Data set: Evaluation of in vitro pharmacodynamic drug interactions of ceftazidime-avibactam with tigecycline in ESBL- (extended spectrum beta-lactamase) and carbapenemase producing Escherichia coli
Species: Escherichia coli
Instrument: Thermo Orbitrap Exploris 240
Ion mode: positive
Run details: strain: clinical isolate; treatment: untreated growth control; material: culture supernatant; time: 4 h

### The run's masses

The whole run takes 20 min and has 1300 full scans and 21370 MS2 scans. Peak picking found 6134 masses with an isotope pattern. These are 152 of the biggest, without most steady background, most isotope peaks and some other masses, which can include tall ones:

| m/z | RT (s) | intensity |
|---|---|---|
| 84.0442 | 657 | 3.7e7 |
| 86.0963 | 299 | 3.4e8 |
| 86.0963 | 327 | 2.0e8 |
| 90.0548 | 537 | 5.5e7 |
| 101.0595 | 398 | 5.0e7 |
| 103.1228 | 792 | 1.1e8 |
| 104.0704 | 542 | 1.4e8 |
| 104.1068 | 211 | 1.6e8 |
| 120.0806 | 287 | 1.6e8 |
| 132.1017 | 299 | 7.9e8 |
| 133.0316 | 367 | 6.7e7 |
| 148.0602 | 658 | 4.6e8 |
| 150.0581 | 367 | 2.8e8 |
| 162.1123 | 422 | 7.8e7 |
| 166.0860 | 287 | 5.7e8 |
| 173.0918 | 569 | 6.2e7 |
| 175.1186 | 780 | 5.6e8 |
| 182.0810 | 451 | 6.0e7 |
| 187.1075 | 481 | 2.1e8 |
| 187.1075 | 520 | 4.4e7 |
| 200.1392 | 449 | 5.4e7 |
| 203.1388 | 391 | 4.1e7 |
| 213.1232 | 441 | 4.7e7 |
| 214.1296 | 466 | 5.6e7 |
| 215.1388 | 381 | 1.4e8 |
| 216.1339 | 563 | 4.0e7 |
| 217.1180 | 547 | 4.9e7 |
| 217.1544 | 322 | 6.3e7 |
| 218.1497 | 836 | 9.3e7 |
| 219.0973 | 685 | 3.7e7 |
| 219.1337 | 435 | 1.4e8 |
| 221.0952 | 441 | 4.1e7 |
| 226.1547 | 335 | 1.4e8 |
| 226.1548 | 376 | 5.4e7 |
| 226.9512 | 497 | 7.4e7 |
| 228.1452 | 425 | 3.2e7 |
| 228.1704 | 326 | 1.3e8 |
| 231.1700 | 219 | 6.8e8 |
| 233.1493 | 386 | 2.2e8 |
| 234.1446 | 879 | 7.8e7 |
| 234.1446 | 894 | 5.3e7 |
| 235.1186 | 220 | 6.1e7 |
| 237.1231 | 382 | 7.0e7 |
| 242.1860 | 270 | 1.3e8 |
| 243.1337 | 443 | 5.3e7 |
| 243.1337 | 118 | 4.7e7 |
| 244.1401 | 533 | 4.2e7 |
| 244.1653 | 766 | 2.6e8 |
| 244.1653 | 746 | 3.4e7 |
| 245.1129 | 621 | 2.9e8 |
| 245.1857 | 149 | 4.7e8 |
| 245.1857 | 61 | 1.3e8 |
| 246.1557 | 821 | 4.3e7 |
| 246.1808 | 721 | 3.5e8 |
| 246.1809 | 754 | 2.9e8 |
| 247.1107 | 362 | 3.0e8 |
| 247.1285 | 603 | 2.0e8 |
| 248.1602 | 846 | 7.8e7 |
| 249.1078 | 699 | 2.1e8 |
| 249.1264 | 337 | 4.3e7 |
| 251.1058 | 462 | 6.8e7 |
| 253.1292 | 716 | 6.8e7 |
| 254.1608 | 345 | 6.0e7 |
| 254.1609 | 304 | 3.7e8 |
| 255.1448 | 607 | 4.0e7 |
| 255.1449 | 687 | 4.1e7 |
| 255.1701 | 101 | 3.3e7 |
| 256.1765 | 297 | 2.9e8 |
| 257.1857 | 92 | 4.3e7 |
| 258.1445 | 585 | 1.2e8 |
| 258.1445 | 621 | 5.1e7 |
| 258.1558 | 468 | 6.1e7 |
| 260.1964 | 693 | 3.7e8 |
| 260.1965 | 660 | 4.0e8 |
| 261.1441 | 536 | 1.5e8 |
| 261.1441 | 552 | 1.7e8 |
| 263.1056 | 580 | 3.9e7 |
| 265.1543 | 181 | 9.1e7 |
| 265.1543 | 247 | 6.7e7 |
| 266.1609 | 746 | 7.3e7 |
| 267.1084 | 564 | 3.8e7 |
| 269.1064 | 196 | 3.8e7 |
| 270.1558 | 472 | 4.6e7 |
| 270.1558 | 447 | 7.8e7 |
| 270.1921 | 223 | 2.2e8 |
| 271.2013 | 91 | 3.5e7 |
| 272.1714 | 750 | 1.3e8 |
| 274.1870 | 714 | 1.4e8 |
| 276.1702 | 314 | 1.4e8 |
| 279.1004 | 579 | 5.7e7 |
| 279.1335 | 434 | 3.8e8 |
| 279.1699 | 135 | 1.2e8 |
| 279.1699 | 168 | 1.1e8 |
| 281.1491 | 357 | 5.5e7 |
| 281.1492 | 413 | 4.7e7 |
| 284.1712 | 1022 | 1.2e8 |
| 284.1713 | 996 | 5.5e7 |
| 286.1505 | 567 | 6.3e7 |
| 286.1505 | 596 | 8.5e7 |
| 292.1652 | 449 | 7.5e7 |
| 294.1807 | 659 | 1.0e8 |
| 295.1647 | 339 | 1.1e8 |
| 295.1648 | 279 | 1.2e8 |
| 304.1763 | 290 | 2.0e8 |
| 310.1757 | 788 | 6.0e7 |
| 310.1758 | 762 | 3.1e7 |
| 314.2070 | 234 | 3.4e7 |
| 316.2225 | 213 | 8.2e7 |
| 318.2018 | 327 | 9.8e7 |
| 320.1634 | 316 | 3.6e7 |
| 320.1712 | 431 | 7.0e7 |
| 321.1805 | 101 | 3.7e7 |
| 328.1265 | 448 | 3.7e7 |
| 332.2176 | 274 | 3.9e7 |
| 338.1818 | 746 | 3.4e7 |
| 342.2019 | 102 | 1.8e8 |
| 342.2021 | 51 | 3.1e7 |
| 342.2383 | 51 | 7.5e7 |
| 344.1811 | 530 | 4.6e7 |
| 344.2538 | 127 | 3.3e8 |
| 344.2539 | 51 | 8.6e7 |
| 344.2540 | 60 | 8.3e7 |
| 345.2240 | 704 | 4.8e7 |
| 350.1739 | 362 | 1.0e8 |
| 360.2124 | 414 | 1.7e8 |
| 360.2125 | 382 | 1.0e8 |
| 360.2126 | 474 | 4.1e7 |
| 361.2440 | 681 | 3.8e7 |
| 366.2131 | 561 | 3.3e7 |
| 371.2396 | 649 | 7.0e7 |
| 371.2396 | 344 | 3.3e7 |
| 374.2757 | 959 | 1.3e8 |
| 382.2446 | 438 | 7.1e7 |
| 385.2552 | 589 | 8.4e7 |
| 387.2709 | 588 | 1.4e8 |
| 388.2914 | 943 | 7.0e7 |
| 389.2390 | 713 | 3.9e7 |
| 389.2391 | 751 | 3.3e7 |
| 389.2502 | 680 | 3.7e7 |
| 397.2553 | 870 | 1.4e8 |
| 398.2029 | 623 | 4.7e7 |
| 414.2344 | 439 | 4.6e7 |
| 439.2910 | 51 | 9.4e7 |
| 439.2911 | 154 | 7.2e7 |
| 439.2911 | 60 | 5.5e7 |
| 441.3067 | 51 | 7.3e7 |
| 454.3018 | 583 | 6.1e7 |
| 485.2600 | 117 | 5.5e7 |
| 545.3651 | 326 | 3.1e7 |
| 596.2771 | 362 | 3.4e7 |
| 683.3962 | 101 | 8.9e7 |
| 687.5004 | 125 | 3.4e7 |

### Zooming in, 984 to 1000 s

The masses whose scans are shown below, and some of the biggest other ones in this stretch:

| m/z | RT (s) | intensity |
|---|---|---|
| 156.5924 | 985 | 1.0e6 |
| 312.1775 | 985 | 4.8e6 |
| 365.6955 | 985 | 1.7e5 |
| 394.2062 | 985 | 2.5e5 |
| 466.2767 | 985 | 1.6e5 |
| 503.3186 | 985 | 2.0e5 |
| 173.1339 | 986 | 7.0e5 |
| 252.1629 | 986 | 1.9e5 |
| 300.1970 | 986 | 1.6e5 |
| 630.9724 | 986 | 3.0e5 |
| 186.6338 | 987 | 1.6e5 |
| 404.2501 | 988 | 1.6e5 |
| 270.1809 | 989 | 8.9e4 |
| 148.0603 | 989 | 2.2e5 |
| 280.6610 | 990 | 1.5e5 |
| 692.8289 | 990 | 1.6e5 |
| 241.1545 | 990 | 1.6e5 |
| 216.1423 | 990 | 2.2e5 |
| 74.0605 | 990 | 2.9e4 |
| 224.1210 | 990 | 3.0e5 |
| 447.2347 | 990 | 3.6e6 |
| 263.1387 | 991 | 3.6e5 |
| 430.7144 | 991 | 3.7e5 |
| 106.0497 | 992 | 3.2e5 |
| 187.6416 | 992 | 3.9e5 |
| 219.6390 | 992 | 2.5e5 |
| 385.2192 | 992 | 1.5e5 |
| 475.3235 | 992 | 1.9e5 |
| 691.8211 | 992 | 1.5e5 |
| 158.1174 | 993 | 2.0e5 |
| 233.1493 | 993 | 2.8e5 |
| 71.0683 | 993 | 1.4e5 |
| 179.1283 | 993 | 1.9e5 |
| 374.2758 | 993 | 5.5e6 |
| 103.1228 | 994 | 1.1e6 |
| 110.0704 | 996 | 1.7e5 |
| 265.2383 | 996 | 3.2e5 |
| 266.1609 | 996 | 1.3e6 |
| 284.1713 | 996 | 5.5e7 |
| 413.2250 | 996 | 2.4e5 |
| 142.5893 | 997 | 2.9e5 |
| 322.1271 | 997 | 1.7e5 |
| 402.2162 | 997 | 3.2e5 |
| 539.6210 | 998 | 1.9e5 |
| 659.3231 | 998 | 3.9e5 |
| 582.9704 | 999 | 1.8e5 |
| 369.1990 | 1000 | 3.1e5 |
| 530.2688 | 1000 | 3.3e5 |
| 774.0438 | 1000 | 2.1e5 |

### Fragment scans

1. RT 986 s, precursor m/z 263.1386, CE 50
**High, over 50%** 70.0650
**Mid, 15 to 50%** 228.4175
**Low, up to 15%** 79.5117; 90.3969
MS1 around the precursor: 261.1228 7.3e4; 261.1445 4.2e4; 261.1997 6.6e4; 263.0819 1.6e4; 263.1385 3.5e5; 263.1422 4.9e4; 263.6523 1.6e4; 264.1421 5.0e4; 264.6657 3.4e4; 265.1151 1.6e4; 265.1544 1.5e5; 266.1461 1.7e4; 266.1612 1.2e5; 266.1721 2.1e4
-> C14H19N2O3+; most likely C14H18N2O3 as [M+H]+. No structure assigned. This scan alone may not settle the call.
Peaks: 70.0650 C4H8N+
Ranked candidates for C14H18N2O3 [M+H]+: Prolylyphenylalanine, O=C(O)C(Cc1ccccc1)NC(=O)C1CCCN1 (29%); other (71%)

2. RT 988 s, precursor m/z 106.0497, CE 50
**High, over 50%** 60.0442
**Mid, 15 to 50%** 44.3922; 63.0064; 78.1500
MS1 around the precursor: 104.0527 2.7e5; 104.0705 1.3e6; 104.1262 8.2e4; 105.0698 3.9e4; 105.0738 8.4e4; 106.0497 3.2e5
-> C3H8NO3+; most likely C3H7NO3 as [M+H]+. No structure assigned. Class: Carboxylic acids and derivatives.
Peaks: 60.0442 C2H6NO+
Ranked candidates for C3H7NO3 [M+H]+: SERINE, NC(CO)C(=O)O (26%); [(1S)-1-carboxyethyl]-oxidoazanium, CC([NH2+][O-])C(=O)O (5%); other (69%)

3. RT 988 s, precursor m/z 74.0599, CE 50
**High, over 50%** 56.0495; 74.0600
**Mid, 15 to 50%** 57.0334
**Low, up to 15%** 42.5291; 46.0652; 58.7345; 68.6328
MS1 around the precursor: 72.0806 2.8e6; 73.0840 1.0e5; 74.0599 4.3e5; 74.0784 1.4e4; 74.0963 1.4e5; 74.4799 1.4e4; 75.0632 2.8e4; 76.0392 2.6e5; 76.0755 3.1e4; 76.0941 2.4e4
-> C3H8NO+; most likely C3H7NO as [M+H]+. No structure assigned.
Peaks: 46.0652 C2H8N+; 56.0495 C3H6N+; 57.0334 C3H5O+; 74.0600 precursor
Ranked candidates for C3H7NO [M+H]+: Aminoacetone, CC(=O)CN (39%); Propanamide, CCC(N)=O (9%); 2-aminoprop-2-en-1-ol, C=C(N)CO (3%); other (49%)

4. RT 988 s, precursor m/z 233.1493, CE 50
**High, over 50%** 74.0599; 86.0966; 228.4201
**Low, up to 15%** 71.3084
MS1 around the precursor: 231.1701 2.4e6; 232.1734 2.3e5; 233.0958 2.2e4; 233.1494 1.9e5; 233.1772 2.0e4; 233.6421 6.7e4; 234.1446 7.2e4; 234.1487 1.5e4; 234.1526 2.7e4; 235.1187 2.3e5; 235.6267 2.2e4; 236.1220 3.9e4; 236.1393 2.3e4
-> C10H21N2O4+; most likely C10H20N2O4 as [M+H]+. No structure assigned. Class: Carboxylic acids and derivatives.
Peaks: 74.0599 C3H8NO+; 86.0966 C5H12N+
Ranked candidates for C10H20N2O4 [M+H]+: Threonylleucine, CC(C)CC(NC(=O)C(N)C(C)O)C(=O)O (11%); Thr-Ile, CCC(C)C(NC(=O)C(N)C(C)O)C(=O)O (5%); other (84%)

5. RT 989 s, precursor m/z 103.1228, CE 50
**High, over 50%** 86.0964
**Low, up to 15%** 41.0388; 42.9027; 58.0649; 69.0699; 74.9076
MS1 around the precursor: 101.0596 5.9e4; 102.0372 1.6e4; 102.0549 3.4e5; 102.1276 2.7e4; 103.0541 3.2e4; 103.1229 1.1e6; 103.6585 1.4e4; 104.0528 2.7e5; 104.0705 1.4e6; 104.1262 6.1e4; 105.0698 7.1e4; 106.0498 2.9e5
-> [M+H]+ of C5H14N2, probably Cadaverine, NCCCCCN. Class: Organonitrogen compounds.
Peaks: 41.0388 C3H5+; 58.0649 C3H8N+; 86.0964 C5H12N+
Ranked candidates for C5H14N2 [M+H]+: Cadaverine, NCCCCCN (75%); other (25%)

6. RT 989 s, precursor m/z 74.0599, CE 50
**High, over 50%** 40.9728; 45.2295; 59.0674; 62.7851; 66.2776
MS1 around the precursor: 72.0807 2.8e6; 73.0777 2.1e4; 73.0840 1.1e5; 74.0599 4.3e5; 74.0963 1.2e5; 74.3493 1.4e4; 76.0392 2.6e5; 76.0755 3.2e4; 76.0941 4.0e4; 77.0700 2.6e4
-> Ion formula C3H8NO+; adduct and structure open. This scan alone may not settle the call. Some main peaks are unassigned, so the spectrum may be mixed.

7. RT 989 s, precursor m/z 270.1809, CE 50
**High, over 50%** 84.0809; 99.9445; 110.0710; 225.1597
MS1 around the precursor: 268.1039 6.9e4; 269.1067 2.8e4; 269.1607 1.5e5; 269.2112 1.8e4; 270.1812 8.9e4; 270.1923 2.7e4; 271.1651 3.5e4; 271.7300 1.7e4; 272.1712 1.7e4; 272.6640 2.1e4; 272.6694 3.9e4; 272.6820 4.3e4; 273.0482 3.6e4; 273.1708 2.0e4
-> Ion formula C13H24N3O3+; adduct and structure open. Class: Carboxylic acids and derivatives. This scan alone may not settle the call.
Peaks: 84.0809 C5H10N+; 110.0710 C5H8N3+; 225.1597 C12H21N2O2+

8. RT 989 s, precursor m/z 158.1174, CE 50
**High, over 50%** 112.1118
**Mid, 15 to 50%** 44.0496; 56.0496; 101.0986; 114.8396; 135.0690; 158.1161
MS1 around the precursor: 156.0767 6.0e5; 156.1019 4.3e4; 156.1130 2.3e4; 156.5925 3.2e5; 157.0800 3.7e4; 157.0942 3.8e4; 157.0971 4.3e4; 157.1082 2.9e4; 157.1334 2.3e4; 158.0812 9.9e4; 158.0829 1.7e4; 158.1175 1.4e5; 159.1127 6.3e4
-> C8H16NO2+; most likely C8H15NO2 as [M+H]+. No structure assigned. Class: Carboxylic acids and derivatives.
Peaks: 44.0496 C2H6N+; 56.0496 C3H6N+; 112.1118 C7H14N+; 158.1161 precursor
Ranked candidates for C8H15NO2 [M+H]+: 2-(ethenylamino)-4-methylpentanoic acid, C=CNC(CC(C)C)C(=O)O (18%); 2-methyl-4-(2-methylpropyl)-1,3-oxazolidin-5-one, CC(C)CC1NC(C)OC1=O (9%); 2-(pentylideneamino)propanoic acid, CCCCC=NC(C)C(=O)O (6%); C=CNC(C(=O)O)C(C)CC (in silico) (5%); other (62%)

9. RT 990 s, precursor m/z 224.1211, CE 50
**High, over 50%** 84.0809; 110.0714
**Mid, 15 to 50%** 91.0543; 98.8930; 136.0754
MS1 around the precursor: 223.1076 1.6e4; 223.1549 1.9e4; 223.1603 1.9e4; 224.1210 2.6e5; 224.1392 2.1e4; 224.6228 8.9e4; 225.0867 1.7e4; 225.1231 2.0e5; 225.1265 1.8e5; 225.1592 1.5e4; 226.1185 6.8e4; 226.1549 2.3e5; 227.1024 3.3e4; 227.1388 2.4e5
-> Low-mass fragments fit 110.0714 C5H8N3+, 91.0543 C7H7+, 84.0809 C5H10N+. Possible markers: 110.0714 (histidine immonium), 91.0543 (benzyl or tropylium), 84.0809 (lysine or pipecolate immonium). No formula scored well. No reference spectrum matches.

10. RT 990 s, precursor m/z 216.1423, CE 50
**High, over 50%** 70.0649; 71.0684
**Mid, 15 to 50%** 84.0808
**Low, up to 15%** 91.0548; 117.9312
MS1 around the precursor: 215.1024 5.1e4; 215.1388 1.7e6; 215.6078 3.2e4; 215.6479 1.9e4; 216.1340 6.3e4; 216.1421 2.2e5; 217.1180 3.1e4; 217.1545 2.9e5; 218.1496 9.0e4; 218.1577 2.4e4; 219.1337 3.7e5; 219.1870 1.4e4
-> C10H19N2O3+; most likely C10H18N2O3 as [M+H]+. No structure assigned. Class: Carboxylic acids and derivatives. The selected precursor is its M+1 isotope peak.

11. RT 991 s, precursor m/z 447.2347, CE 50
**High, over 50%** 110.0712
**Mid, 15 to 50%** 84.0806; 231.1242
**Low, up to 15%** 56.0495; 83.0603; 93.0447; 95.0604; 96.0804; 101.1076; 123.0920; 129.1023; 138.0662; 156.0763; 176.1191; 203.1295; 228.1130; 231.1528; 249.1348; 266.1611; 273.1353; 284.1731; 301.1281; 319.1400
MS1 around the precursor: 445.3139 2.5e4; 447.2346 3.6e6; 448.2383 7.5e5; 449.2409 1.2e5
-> Likely NCCCCC(N)C(=O)NC(Cc1cnc[nH]1)C(=O)NC(Cc1ccc(O)cc1)C(=O)O or a close isomer (C21H30N6O5, [M+H]+).
Peaks: 83.0603 C4H7N2+; 84.0806 C5H10N+; 93.0447 C5H5N2+; 110.0712 C5H8N3+; 129.1023 C6H13N2O+; 156.0763 C6H10N3O2+; 231.1242 C12H15N4O+; 319.1400 C15H19N4O4+

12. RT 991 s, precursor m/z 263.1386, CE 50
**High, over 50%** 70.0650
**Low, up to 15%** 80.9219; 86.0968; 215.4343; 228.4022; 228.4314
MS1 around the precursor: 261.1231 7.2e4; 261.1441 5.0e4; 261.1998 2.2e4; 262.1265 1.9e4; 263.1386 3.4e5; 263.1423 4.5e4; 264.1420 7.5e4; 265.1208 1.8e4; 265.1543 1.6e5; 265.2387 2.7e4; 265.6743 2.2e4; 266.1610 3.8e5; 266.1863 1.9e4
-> Best ion formula, uncertain: C14H19N2O3+.
Peaks: 70.0650 C4H8N+; 86.0968 C5H12N+
Ranked candidates for C14H18N2O3 [M+H]+: Prolylyphenylalanine, O=C(O)C(Cc1ccccc1)NC(=O)C1CCCN1 (27%); other (73%)

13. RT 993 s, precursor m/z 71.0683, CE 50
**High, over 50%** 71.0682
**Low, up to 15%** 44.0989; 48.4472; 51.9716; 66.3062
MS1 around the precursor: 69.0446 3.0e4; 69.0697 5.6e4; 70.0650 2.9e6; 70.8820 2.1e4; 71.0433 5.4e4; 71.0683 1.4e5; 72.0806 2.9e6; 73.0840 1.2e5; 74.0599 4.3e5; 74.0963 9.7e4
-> Ion formula C4H8N+; adduct and structure open. The selected precursor is its M+1 isotope peak.

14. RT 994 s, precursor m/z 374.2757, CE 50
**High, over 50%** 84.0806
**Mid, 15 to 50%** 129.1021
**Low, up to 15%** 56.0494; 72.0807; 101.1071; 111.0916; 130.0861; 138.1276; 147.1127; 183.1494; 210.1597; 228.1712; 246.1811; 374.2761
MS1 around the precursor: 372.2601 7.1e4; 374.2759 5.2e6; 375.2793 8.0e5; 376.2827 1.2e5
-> [M+H]+ of C17H35N5O4; a weak lead is lysylvalyllysine, CC(C)C(NC(=O)C(N)CCCCN)C(=O)NC(CCCCN)C(=O)O or something close to it. Class: Polypeptides.
Peaks: 72.0807 C4H10N+; 84.0806 C5H10N+; 129.1021 C6H13N2O+; 130.0861 C6H12NO2+; 147.1127 C6H15N2O2+; 183.1494 C10H19N2O+; 246.1811 C11H24N3O3+; 374.2761 precursor

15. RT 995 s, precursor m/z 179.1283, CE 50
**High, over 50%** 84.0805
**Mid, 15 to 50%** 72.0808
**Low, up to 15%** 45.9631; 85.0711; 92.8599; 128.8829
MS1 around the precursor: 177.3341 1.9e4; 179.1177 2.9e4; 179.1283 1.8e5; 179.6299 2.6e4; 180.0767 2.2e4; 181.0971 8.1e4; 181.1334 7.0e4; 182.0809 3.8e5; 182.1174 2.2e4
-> Low-mass fragments fit 84.0805 C5H10N+, 72.0808 C4H10N+. Possible markers: 84.0805 (lysine or pipecolate immonium). No formula scored well. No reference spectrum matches.

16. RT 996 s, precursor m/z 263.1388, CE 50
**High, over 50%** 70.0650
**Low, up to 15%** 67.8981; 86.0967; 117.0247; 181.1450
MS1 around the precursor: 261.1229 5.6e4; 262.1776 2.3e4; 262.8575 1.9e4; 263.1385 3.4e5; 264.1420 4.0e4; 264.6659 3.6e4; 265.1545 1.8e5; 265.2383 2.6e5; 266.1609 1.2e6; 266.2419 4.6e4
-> Best ion formula, uncertain: C14H19N2O3+.
Peaks: 70.0650 C4H8N+
Ranked candidates for C14H18N2O3 [M+H]+: Prolylyphenylalanine, O=C(O)C(Cc1ccccc1)NC(=O)C1CCCN1 (29%); other (71%)

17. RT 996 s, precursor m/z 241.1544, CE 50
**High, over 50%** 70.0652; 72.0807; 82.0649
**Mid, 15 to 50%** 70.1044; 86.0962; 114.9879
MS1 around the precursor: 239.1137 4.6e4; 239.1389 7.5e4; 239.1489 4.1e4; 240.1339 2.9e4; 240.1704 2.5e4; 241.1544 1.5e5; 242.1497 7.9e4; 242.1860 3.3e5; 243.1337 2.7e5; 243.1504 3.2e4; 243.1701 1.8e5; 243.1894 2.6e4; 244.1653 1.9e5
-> C12H21N2O3+; most likely C12H20N2O3 as [M+H]+. No structure assigned. Class: Carboxylic acids and derivatives.
Peaks: 70.0652 C4H8N+; 72.0807 C4H10N+; 82.0649 C5H8N+; 86.0962 C5H12N+

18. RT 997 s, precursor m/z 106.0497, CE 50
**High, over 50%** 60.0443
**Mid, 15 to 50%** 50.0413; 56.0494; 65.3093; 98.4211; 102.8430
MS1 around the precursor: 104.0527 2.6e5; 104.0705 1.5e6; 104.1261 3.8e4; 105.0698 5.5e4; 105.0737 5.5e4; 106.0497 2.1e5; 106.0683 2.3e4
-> C3H8NO3+; most likely C3H7NO3 as [M+H]+. No structure assigned. Class: Carboxylic acids and derivatives.
Peaks: 60.0443 C2H6NO+
Ranked candidates for C3H7NO3 [M+H]+: SERINE, NC(CO)C(=O)O (34%); other (66%)

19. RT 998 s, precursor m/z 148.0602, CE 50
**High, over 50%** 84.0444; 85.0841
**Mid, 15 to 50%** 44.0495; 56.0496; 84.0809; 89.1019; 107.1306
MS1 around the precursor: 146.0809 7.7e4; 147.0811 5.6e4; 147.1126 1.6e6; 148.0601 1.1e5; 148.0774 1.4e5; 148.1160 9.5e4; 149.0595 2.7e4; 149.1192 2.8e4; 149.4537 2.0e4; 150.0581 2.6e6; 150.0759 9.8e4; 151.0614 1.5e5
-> [M+H]+ of C5H9NO4, probably glutamic acid, NC(CCC(=O)O)C(=O)O. Class: Carboxylic acids and derivatives. The spectrum may be mixed.
Peaks: 44.0495 C2H6N+; 56.0496 C3H6N+; 84.0444 C4H6NO+
Ranked candidates for C5H9NO4 [M+H]+: glutamic acid, NC(CCC(=O)O)C(=O)O (86%); other (14%)

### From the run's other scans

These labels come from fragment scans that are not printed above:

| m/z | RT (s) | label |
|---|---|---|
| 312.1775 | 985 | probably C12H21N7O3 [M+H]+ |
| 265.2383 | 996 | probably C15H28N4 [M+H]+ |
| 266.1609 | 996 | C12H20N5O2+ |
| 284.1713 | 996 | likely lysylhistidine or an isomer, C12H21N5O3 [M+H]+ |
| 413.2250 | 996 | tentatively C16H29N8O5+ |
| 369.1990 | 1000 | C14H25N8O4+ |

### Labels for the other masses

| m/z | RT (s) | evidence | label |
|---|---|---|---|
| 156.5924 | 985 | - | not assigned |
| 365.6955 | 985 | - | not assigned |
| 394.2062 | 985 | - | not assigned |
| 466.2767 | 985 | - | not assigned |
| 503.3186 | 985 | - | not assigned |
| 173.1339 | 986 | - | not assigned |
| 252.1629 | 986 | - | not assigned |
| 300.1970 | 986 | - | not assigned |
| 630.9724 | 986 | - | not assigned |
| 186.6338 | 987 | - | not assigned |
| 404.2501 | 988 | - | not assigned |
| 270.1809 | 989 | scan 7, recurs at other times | probably C13H24N3O3+ (perhaps background, or a peak's tail) |
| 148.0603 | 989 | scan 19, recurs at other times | likely glutamic acid, C5H9NO4 [M+H]+ (the spectrum may be mixed) (perhaps background, or a peak's tail) |
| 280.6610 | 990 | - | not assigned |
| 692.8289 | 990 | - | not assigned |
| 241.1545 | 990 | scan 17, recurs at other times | probably C12H20N2O3 [M+H]+ (perhaps background, or a peak's tail) |
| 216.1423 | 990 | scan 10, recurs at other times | perhaps an isotope peak of C10H19N2O3+ (perhaps background, or a peak's tail) |
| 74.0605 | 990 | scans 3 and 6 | probably C3H7NO [M+H]+ |
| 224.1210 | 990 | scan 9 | not assigned |
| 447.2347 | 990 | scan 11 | likely NCCCCC(N)C(=O)NC(Cc1cnc[nH]1)C(=O)NC(Cc1ccc(O)cc1)C(=O)O or an isomer, C21H30N6O5 [M+H]+ |
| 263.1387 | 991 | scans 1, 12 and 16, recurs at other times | probably C14H18N2O3 [M+H]+ (perhaps background, or a peak's tail) |
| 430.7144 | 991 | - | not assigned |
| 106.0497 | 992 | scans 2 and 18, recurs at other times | probably C3H7NO3 [M+H]+ (perhaps background, or a peak's tail) |
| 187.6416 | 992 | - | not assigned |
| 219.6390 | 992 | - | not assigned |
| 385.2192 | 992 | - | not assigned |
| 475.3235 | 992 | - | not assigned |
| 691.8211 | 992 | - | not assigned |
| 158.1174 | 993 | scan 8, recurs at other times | probably C8H15NO2 [M+H]+ (perhaps background, or a peak's tail) |
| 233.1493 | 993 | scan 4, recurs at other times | probably C10H20N2O4 [M+H]+ (perhaps background, or a peak's tail) |
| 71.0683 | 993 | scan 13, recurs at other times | perhaps an isotope peak of C4H8N+ (perhaps background, or a peak's tail) |
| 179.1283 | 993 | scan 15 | not assigned |
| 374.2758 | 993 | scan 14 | tentatively lysylvalyllysine or an isomer, C17H35N5O4 [M+H]+ |
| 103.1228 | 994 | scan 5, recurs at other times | likely Cadaverine, C5H14N2 [M+H]+ (perhaps background, or a peak's tail) |
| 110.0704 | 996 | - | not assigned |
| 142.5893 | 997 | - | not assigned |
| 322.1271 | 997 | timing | probably [M+K]+ of the molecule that gives 284.1713 (likely lysylhistidine or an isomer) |
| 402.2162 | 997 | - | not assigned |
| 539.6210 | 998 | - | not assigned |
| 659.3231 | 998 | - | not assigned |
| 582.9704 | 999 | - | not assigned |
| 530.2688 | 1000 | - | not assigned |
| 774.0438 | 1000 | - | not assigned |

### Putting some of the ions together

- At 996 s, 2 masses probably come from one molecule, likely lysylhistidine or an isomer (C12H21N5O3): 284.1713 [M+H]+ and 322.1271 [M+K]+.